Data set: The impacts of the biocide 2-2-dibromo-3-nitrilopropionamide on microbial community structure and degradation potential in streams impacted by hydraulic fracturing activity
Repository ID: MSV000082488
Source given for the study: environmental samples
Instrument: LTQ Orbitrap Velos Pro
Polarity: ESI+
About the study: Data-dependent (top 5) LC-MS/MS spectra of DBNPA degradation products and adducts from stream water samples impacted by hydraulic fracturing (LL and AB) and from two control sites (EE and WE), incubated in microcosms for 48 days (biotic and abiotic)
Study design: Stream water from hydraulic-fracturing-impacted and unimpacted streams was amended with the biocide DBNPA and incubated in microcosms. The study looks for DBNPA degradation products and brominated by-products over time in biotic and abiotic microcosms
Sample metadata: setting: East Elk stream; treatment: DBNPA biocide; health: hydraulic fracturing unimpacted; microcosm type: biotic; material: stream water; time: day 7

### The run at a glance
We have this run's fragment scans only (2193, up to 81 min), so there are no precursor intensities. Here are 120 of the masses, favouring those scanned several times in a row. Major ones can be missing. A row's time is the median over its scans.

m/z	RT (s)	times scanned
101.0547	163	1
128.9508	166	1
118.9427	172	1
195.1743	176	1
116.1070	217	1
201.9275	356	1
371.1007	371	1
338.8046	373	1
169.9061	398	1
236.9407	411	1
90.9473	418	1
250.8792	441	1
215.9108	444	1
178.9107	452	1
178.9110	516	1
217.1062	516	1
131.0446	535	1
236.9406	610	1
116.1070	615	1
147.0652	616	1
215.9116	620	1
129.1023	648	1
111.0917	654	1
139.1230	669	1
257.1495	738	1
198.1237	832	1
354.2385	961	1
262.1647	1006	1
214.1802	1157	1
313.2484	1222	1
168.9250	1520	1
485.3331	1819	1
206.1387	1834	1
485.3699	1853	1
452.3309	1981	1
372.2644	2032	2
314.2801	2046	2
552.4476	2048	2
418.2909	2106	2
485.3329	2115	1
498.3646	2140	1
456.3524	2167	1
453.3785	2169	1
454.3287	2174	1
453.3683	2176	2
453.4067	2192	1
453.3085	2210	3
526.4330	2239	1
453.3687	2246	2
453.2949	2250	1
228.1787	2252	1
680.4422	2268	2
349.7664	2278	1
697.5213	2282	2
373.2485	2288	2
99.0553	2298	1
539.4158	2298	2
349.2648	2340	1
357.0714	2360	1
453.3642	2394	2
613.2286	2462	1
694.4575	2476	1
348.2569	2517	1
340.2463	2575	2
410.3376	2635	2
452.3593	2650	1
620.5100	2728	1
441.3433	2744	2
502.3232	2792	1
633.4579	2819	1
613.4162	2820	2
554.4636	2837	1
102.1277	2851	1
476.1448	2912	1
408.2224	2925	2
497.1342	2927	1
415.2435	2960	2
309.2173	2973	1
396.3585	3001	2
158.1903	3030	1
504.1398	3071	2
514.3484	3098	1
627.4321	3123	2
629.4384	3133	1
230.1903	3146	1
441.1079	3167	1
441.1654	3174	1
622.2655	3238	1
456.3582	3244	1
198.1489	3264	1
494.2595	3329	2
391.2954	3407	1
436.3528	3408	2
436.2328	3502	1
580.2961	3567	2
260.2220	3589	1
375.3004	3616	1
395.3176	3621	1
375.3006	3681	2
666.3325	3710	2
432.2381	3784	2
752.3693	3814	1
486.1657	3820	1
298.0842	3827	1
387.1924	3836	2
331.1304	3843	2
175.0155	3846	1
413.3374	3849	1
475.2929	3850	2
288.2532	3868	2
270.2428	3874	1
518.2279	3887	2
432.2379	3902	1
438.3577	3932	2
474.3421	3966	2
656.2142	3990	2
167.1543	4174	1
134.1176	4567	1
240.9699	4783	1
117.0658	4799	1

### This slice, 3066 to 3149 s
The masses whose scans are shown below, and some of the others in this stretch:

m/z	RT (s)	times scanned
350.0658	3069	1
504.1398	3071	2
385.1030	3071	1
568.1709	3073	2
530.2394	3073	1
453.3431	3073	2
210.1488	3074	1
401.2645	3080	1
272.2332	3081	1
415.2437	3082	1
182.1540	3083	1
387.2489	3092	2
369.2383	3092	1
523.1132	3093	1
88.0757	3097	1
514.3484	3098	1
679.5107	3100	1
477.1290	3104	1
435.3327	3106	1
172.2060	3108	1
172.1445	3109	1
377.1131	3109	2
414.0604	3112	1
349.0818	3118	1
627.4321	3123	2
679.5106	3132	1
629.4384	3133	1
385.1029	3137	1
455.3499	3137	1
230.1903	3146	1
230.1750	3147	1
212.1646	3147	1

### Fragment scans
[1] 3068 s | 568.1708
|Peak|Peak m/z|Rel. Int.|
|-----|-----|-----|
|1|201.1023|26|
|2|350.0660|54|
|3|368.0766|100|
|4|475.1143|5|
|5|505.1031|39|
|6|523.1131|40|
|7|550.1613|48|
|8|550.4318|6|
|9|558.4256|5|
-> Losses from the precursor: H2O to 550.1613, C2H7N to 523.1131. Candidate ion formulas, none certain: C31H26N3O8+ 0.29.

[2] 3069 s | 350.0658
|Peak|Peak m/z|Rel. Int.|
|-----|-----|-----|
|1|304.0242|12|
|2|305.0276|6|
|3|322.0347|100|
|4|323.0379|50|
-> Losses from the precursor: C2H4 to 322.0347, C2H6O to 304.0242.

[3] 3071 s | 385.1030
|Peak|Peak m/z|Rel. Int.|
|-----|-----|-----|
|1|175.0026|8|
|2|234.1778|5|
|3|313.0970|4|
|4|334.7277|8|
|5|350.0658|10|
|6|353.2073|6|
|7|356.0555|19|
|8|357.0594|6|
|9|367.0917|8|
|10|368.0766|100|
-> Tentative composition C19H17N2O7+. Confidence 0.61.
Peak formulas, by exact mass:
350.0658: C19H12NO6+ (H2O + NH3 lost)
367.0917: C19H15N2O6+ (H2O lost)
368.0766: C19H14NO7+ (NH3 lost)
Candidates for C19H16N2O7 [M+H]+, with the chance of each:
48% NC(=O)C1=C(O)C2(O)C(=O)c3c(cc4cccc(O)c4c3O)CC2C(N)C1=O
52% other

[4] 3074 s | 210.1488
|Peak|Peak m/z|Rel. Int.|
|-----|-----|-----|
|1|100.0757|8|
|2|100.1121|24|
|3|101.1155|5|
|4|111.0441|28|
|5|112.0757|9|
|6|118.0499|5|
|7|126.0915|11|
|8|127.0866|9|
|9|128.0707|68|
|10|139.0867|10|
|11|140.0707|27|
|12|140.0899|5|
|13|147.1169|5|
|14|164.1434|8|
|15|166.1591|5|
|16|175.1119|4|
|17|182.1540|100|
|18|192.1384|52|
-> Composition C12H20NO2+; not identified further. Confidence 0.99.
Peak formulas, by exact mass:
100.0757: C5H10NO+ (C7H10O lost)
100.1121: C6H14N+ (C6H6O2 lost)
111.0441: C6H7O2+ (C6H13N lost)
112.0757: C6H10NO+ (C6H10O lost)
126.0915: C7H12NO+ (C5H8O lost)
128.0707: C6H10NO2+ (C6H10 lost)
140.0707: C7H10NO2+ (C5H10 lost)
147.1169: C11H15+ (CH5NO2 lost)
164.1434: C11H18N+ (CH2O2 lost)
166.1591: C11H20N+ (CO2 lost)
175.1119: C12H15O+ (H2O + NH3 lost)
182.1540: C11H20NO+ (CO lost)
192.1384: C12H18NO+ (H2O lost)

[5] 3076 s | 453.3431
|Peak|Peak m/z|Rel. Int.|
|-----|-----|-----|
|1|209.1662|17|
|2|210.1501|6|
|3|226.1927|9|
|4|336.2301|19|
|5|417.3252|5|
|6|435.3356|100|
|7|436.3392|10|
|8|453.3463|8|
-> Tentatively O=C1CCCCC(=O)NCCCCCCNC(=O)CCCCC(=O)NCCCCCCN1 (C24H44N4O4, [M+H]+). Confidence 0.65. Class: Lactams.
Peak formulas, by exact mass:
209.1662: C12H21N2O+
210.1501: C12H20NO2+
417.3252: C24H41N4O2+ (2 H2O lost)
435.3356: C24H43N4O3+ (H2O lost)
453.3463: C24H45N4O4+ (precursor)
Candidates for C24H44N4O4 [M+H]+, with the chance of each:
65% O=C1CCCCC(=O)NCCCCCCNC(=O)CCCCC(=O)NCCCCCCN1
8% O=C1CCCCCNC(=O)CCCCCNC(=O)CCCCCNC(=O)CCCCCN1
27% other

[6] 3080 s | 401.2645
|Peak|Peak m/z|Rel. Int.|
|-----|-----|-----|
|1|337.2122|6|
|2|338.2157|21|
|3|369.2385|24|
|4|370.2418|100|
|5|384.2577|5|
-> Tentative composition C20H37N2O6+. Much of the strong signal is not assigned to this ion.

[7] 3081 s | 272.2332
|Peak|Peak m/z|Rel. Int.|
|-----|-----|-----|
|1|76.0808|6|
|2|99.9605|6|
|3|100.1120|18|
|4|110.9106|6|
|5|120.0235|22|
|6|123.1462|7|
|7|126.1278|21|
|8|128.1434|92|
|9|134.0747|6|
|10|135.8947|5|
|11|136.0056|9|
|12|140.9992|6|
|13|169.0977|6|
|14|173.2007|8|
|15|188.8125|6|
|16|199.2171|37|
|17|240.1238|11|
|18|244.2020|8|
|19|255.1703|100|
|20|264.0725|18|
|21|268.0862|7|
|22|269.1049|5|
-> Fragments with one fitting formula: 173.2007 C10H25N2+, 128.1434 C8H18N+, 126.1278 C8H16N+, 100.1120 C6H14N+.

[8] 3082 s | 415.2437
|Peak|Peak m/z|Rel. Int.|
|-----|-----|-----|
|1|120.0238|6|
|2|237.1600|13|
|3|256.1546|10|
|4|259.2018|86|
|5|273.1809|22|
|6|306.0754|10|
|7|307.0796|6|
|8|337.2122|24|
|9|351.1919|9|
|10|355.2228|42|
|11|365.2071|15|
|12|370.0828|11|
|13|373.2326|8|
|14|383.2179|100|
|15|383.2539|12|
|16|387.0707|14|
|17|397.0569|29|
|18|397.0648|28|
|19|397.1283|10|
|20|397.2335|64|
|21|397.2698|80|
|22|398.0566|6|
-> Ion C20H35N2O7+, likely [M+H]+ of C20H34N2O7; structure open. This scan alone may not settle the call. Confidence 0.84.
Peak formulas, by exact mass:
237.1600: C13H21N2O2+ (C7H14O5 lost)
256.1546: C13H22NO4+ (C7H13NO3 lost)
259.2018: C13H27N2O3+ (C7H8O4 lost)
273.1809: C13H25N2O4+ (C7H10O3 lost)
337.2122: C18H29N2O4+ (C2H6O3 lost)
351.1919: C18H27N2O5+
355.2228: C18H31N2O5+ (C2H4O2 lost)
365.2071: C19H29N2O5+
373.2326: C18H33N2O6+ (C2H2O lost)
383.2179: C19H31N2O6+ (CH4O lost)
397.2335: C20H33N2O6+ (H2O lost)

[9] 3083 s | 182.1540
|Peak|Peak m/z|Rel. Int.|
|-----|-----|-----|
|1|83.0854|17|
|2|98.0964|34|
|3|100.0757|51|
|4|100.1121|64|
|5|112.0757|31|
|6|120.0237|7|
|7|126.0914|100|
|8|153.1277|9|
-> Ion C11H20NO+, likely [M+H]+ of C11H19NO; structure open. Confidence 0.91.
Peak formulas, by exact mass:
83.0854: C6H11+ (C5H9NO lost)
98.0964: C6H12N+ (C5H8O lost)
100.0757: C5H10NO+ (C6H10 lost)
100.1121: C6H14N+ (C5H6O lost)
112.0757: C6H10NO+ (C5H10 lost)
126.0914: C7H12NO+ (C4H8 lost)
153.1277: C10H17O+ (CH3N lost)

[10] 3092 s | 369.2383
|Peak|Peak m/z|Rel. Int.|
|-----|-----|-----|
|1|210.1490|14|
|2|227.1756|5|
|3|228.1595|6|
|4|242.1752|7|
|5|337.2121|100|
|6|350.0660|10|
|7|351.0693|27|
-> Tentative composition C19H33N2O5+. Confidence 0.61.
Peak formulas, by exact mass:
210.1490: C12H20NO2+ (C7H13NO3 lost)
227.1756: C12H23N2O2+ (C7H10O3 lost)
228.1595: C12H22NO3+ (C7H11NO2 lost)
242.1752: C13H24NO3+ (C6H9NO2 lost)
337.2121: C18H29N2O4+ (CH4O lost)

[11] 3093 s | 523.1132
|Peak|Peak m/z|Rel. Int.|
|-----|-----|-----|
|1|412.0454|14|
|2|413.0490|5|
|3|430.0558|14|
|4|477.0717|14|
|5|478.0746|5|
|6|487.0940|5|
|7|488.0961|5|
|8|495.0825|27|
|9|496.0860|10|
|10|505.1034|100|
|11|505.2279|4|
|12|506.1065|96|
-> Losses from the precursor: H2O to 505.1034, C2H4 to 495.0825, C2H6O to 477.0717.

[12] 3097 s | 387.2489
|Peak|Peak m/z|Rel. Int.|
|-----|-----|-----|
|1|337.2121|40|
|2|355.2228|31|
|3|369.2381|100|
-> Ion C19H35N2O6+, likely [M+H]+ of C19H34N2O6; structure open. Confidence 0.99.
Peak formulas, by exact mass:
337.2121: C18H29N2O4+
355.2228: C18H31N2O5+ (CH4O lost)
369.2381: C19H33N2O5+ (H2O lost)
Candidates for C19H34N2O6 [M+H]+, with the chance of each:
14% COC(=O)CCCCC(=O)NCCCCCCNC(=O)CCCCC(=O)O (in silico)
86% other

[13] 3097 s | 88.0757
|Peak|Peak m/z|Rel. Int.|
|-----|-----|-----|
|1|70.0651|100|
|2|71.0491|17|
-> Ion C4H10NO+, likely [M+H]+ of C4H9NO; structure open. Confidence 0.93.
Peak formulas, by exact mass:
70.0651: C4H8N+ (H2O lost)
71.0491: C4H7O+ (NH3 lost)
Candidates for C4H9NO [M+H]+, with the chance of each:
18% 2-methylazetidin-2-ol, CC1(O)CCN1
16% 3-aminobut-3-en-2-ol, C=C(N)C(C)O
7% 3-methylazetidin-2-ol, CC1CNC1O
3% 2-(1-Aziridinyl)ethanol, OCCN1CC1
56% other

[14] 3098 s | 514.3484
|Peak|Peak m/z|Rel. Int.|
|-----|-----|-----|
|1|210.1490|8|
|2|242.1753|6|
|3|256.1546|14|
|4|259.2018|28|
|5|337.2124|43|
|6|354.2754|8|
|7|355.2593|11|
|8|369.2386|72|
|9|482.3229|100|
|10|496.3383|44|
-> [M+H]+ of C26H47N3O7; a weak lead is COC(=O)CCCCCNC(=O)CCCCCNC(=O)CCCCCNC(=O)CCCCC(=O)OC or something close to it. Confidence 0.52. Class: Fatty Acyls.
Peak formulas, by exact mass:
210.1490: C12H20NO2+
242.1753: C13H24NO3+
256.1546: C13H22NO4+
259.2018: C13H27N2O3+
337.2124: C18H29N2O4+ (C8H19NO3 lost)
354.2754: C19H36N3O3+ (C7H12O4 lost)
355.2593: C19H35N2O4+ (C7H13NO3 lost)
369.2386: C19H33N2O5+ (C7H15NO2 lost)
482.3229: C25H44N3O6+ (CH4O lost)
496.3383: C26H46N3O6+ (H2O lost)
Candidates for C26H47N3O7 [M+H]+, with the chance of each:
40% COC(=O)CCCCCNC(=O)CCCCCNC(=O)CCCCCNC(=O)CCCCC(=O)OC
60% other

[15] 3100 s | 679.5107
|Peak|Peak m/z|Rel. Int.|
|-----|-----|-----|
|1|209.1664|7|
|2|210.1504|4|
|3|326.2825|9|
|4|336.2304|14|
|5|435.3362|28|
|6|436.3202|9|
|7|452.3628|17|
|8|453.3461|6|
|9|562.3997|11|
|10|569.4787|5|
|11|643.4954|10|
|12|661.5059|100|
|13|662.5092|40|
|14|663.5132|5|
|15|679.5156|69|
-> Ion C36H67N6O6+, likely [M+H]+ of C36H66N6O6; structure open.

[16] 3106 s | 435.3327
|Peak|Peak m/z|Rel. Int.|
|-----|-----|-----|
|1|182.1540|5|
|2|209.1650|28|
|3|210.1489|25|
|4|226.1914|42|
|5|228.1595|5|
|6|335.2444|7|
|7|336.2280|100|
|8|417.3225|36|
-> Tentative composition C24H43N4O3+. Possibly formed in the source. Confidence 0.65.
Peak formulas, by exact mass:
182.1540: C11H20NO+
209.1650: C12H21N2O+
210.1489: C12H20NO2+
226.1914: C12H24N3O+
228.1595: C12H22NO3+
335.2444: C18H31N4O2+ (C6H12O lost)
336.2280: C18H30N3O3+ (C6H13N lost)
417.3225: C24H41N4O2+ (H2O lost)

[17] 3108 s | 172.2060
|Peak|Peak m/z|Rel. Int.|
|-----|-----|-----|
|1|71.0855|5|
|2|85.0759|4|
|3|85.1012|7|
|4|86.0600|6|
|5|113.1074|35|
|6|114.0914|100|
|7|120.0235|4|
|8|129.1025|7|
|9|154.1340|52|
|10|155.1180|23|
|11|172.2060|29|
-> Tentative composition C11H26N+. Much of the strong signal is not assigned to this ion.

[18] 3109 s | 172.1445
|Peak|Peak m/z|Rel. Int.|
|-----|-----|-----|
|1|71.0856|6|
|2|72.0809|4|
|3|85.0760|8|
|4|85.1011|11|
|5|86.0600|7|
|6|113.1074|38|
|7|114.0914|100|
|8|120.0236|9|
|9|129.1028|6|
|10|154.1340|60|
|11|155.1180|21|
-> Ion C8H18N3O+, likely [M+H]+ of C8H17N3O; structure open. Confidence 0.88. Class: Carboxylic acids and derivatives.
Peak formulas, by exact mass:
71.0856: C5H11+ (C3H7N3O lost)
72.0809: C4H10N+ (C4H8N2O lost)
85.0760: C4H9N2+ (C4H9NO lost)
85.1011: C6H13+ (C2H5N3O lost)
86.0600: C4H8NO+ (C4H10N2 lost)
113.1074: C6H13N2+ (C2H5NO lost)
114.0914: C6H12NO+ (C2H6N2 lost)
129.1028: C6H13N2O+ (C2H5N lost)
154.1340: C8H16N3+ (H2O lost)
155.1180: C8H15N2O+ (NH3 lost)

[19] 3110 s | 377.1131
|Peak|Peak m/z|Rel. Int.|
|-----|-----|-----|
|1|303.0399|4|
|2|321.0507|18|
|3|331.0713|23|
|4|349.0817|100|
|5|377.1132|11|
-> Losses from the precursor: C2H4 to 349.0817, C2H6O to 331.0713, C4H8 to 321.0507. Candidate ion formulas, none certain: C21H17N2O5+ 0.46.

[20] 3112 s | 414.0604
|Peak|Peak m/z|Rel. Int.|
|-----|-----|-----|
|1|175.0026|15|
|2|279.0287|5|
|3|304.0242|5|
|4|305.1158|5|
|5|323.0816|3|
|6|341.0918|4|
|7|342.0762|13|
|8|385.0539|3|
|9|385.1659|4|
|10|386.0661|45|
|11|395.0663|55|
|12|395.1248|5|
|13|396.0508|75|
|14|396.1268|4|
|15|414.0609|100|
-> Losses from the precursor: H2O to 396.0508, CO to 386.0661.

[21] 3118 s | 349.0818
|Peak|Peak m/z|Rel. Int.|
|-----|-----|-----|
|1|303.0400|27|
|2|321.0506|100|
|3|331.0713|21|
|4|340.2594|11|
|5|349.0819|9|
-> Losses from the precursor: H2O to 331.0713, C2H4 to 321.0506, C2H6O to 303.0400. Candidate ion formulas, none certain: C19H13N2O5+ 0.64; C17H18O6P+ 0.20. The first would be C19H12N2O5 as [M+H]+. If C19H13N2O5+: assigned ions: 331.0713 C19H11N2O4+, 321.0506 C17H9N2O5+.

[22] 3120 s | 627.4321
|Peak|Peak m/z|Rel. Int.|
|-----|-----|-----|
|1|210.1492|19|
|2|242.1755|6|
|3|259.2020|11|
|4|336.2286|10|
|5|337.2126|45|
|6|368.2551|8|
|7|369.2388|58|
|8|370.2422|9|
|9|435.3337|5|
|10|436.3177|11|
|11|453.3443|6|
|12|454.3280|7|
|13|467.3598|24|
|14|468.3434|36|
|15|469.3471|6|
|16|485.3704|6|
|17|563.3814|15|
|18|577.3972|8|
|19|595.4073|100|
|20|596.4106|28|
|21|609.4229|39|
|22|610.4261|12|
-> Ion C32H59N4O8+, likely [M+H]+ of C32H58N4O8; structure open. Confidence 0.99. Class: Fatty Acyls.
Peak formulas, by exact mass:
210.1492: C12H20NO2+
242.1755: C13H24NO3+
259.2020: C13H27N2O3+
336.2286: C18H30N3O3+
337.2126: C18H29N2O4+
368.2551: C19H34N3O4+
369.2388: C19H33N2O5+
436.3177: C24H42N3O4+ (C8H17NO4 lost)
454.3280: C24H44N3O5+ (C8H15NO3 lost)
468.3434: C25H46N3O5+ (C7H13NO3 lost)
485.3704: C25H49N4O5+ (C7H10O3 lost)
563.3814: C30H51N4O6+
577.3972: C31H53N4O6+
595.4073: C31H55N4O7+ (CH4O lost)
609.4229: C32H57N4O7+ (H2O lost)
Candidates for C32H58N4O8 [M+H]+, with the chance of each:
15% COC(=O)CCCCC(=O)NCCCCCCNC(=O)CCCCC(=O)NCCCCCCNC(=O)CCCCC(=O)OC (in silico)
85% other

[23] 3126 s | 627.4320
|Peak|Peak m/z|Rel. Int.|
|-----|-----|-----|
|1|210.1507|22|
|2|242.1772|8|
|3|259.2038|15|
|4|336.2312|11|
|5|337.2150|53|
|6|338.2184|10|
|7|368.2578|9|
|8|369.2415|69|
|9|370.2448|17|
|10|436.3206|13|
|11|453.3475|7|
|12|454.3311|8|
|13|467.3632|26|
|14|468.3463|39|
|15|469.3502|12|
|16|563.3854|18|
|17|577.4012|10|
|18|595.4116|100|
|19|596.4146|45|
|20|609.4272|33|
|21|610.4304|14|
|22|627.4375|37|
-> Ion C32H59N4O8+, likely [M+H]+ of C32H58N4O8; structure open.

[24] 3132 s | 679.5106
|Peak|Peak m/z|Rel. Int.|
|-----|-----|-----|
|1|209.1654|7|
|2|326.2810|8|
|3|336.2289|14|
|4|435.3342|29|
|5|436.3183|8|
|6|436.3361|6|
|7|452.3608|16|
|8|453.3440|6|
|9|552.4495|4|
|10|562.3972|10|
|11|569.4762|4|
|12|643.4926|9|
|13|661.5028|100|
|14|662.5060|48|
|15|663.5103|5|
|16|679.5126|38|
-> Ion C36H67N6O6+, likely [M+H]+ of C36H66N6O6; structure open. Confidence 0.75.
Peak formulas, by exact mass:
209.1654: C12H21N2O+
326.2810: C18H36N3O2+
336.2289: C18H30N3O3+
435.3342: C24H43N4O3+
436.3183: C24H42N3O4+
452.3608: C24H46N5O3+
453.3440: C24H45N4O4+
562.3972: C30H52N5O5+ (C6H15NO lost)
643.4926: C36H63N6O4+ (2 H2O lost)
661.5028: C36H65N6O5+ (H2O lost)
679.5126: C36H67N6O6+ (precursor)
Candidates for C36H66N6O6 [M+H]+, with the chance of each:
17% O=C1CCCCC(=O)NCCCCCCNC(=O)CCCCC(=O)NCCCCCCNC(=O)CCCCC(=O)NCCCCCCN1
83% other

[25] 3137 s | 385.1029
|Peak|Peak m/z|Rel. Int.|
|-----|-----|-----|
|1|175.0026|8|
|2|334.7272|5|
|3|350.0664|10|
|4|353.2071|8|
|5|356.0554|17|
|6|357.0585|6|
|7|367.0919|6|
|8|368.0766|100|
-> Tentative composition C19H17N2O7+. Confidence 0.61.
Peak formulas, by exact mass:
350.0664: C19H12NO6+ (H2O + NH3 lost)
367.0919: C19H15N2O6+ (H2O lost)
368.0766: C19H14NO7+ (NH3 lost)
Candidates for C19H16N2O7 [M+H]+, with the chance of each:
48% NC(=O)C1=C(O)C2(O)C(=O)c3c(cc4cccc(O)c4c3O)CC2C(N)C1=O
52% other

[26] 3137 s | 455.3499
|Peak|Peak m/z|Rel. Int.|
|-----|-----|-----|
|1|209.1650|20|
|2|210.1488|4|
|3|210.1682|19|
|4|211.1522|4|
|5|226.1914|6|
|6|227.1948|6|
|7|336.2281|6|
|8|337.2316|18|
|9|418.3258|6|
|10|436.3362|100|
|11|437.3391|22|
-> Tentative composition C24H45N4O4+. What was isolated is the M+2 isotope of that ion.

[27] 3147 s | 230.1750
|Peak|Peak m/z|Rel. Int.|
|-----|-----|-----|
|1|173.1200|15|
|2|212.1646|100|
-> Ion C12H24NO3+, likely [M+H]+ of C12H23NO3; structure open. Confidence 0.91.
Peak formulas, by exact mass:
212.1646: C12H22NO2+ (H2O lost)

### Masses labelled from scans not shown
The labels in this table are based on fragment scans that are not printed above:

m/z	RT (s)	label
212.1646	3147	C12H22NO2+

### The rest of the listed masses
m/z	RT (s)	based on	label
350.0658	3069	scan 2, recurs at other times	unknown (perhaps background, or a peak's tail)
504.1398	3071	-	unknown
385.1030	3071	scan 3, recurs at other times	tentatively C19H17N2O7+ (perhaps background, or a peak's tail)
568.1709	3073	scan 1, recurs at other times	unknown (perhaps background, or a peak's tail)
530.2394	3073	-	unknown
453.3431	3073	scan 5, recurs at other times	tentatively O=C1CCCCC(=O)NCCCCCCNC(=O)CCCCC(=O)NCCCCCCN1, C24H44N4O4 [M+H]+, usually a lab contaminant (perhaps background, or a peak's tail)
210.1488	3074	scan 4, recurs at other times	C12H20NO2+ (perhaps background, or a peak's tail)
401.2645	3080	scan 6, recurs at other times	tentatively C20H37N2O6+ (the spectrum may be mixed) (perhaps background, or a peak's tail)
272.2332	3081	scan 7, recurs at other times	unknown (perhaps background, or a peak's tail)
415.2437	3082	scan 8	probably C20H34N2O7 [M+H]+
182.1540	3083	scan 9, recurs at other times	probably C11H19NO [M+H]+ (perhaps background, or a peak's tail)
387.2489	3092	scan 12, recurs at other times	probably C19H34N2O6 [M+H]+ (perhaps background, or a peak's tail)
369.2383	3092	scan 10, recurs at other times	tentatively C19H33N2O5+ (perhaps background, or a peak's tail)
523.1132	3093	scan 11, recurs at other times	unknown (perhaps background, or a peak's tail)
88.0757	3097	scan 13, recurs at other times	probably C4H9NO [M+H]+ (perhaps background, or a peak's tail)
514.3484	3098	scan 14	tentatively COC(=O)CCCCCNC(=O)CCCCCNC(=O)CCCCCNC(=O)CCCCC(=O)OC or an isomer, C26H47N3O7 [M+H]+, usually a lab contaminant
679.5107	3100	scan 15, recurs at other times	probably C36H66N6O6 [M+H]+ (perhaps background, or a peak's tail)
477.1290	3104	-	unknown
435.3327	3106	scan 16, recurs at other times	tentatively C24H43N4O3+ (perhaps background, or a peak's tail)
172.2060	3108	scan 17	tentatively C11H26N+ (the spectrum may be mixed)
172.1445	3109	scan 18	probably C8H17N3O [M+H]+
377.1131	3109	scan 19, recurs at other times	unknown (perhaps background, or a peak's tail)
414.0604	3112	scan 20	unknown
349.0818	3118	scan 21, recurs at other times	unknown (perhaps background, or a peak's tail)
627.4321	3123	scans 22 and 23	probably C32H58N4O8 [M+H]+
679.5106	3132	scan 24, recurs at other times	probably C36H66N6O6 [M+H]+ (perhaps background, or a peak's tail)
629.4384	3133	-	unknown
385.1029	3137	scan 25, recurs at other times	tentatively C19H17N2O7+ (perhaps background, or a peak's tail)
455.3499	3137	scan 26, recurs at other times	perhaps an isotope peak of C24H45N4O4+ (perhaps background, or a peak's tail)
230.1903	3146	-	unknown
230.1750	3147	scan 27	probably C12H23NO3 [M+H]+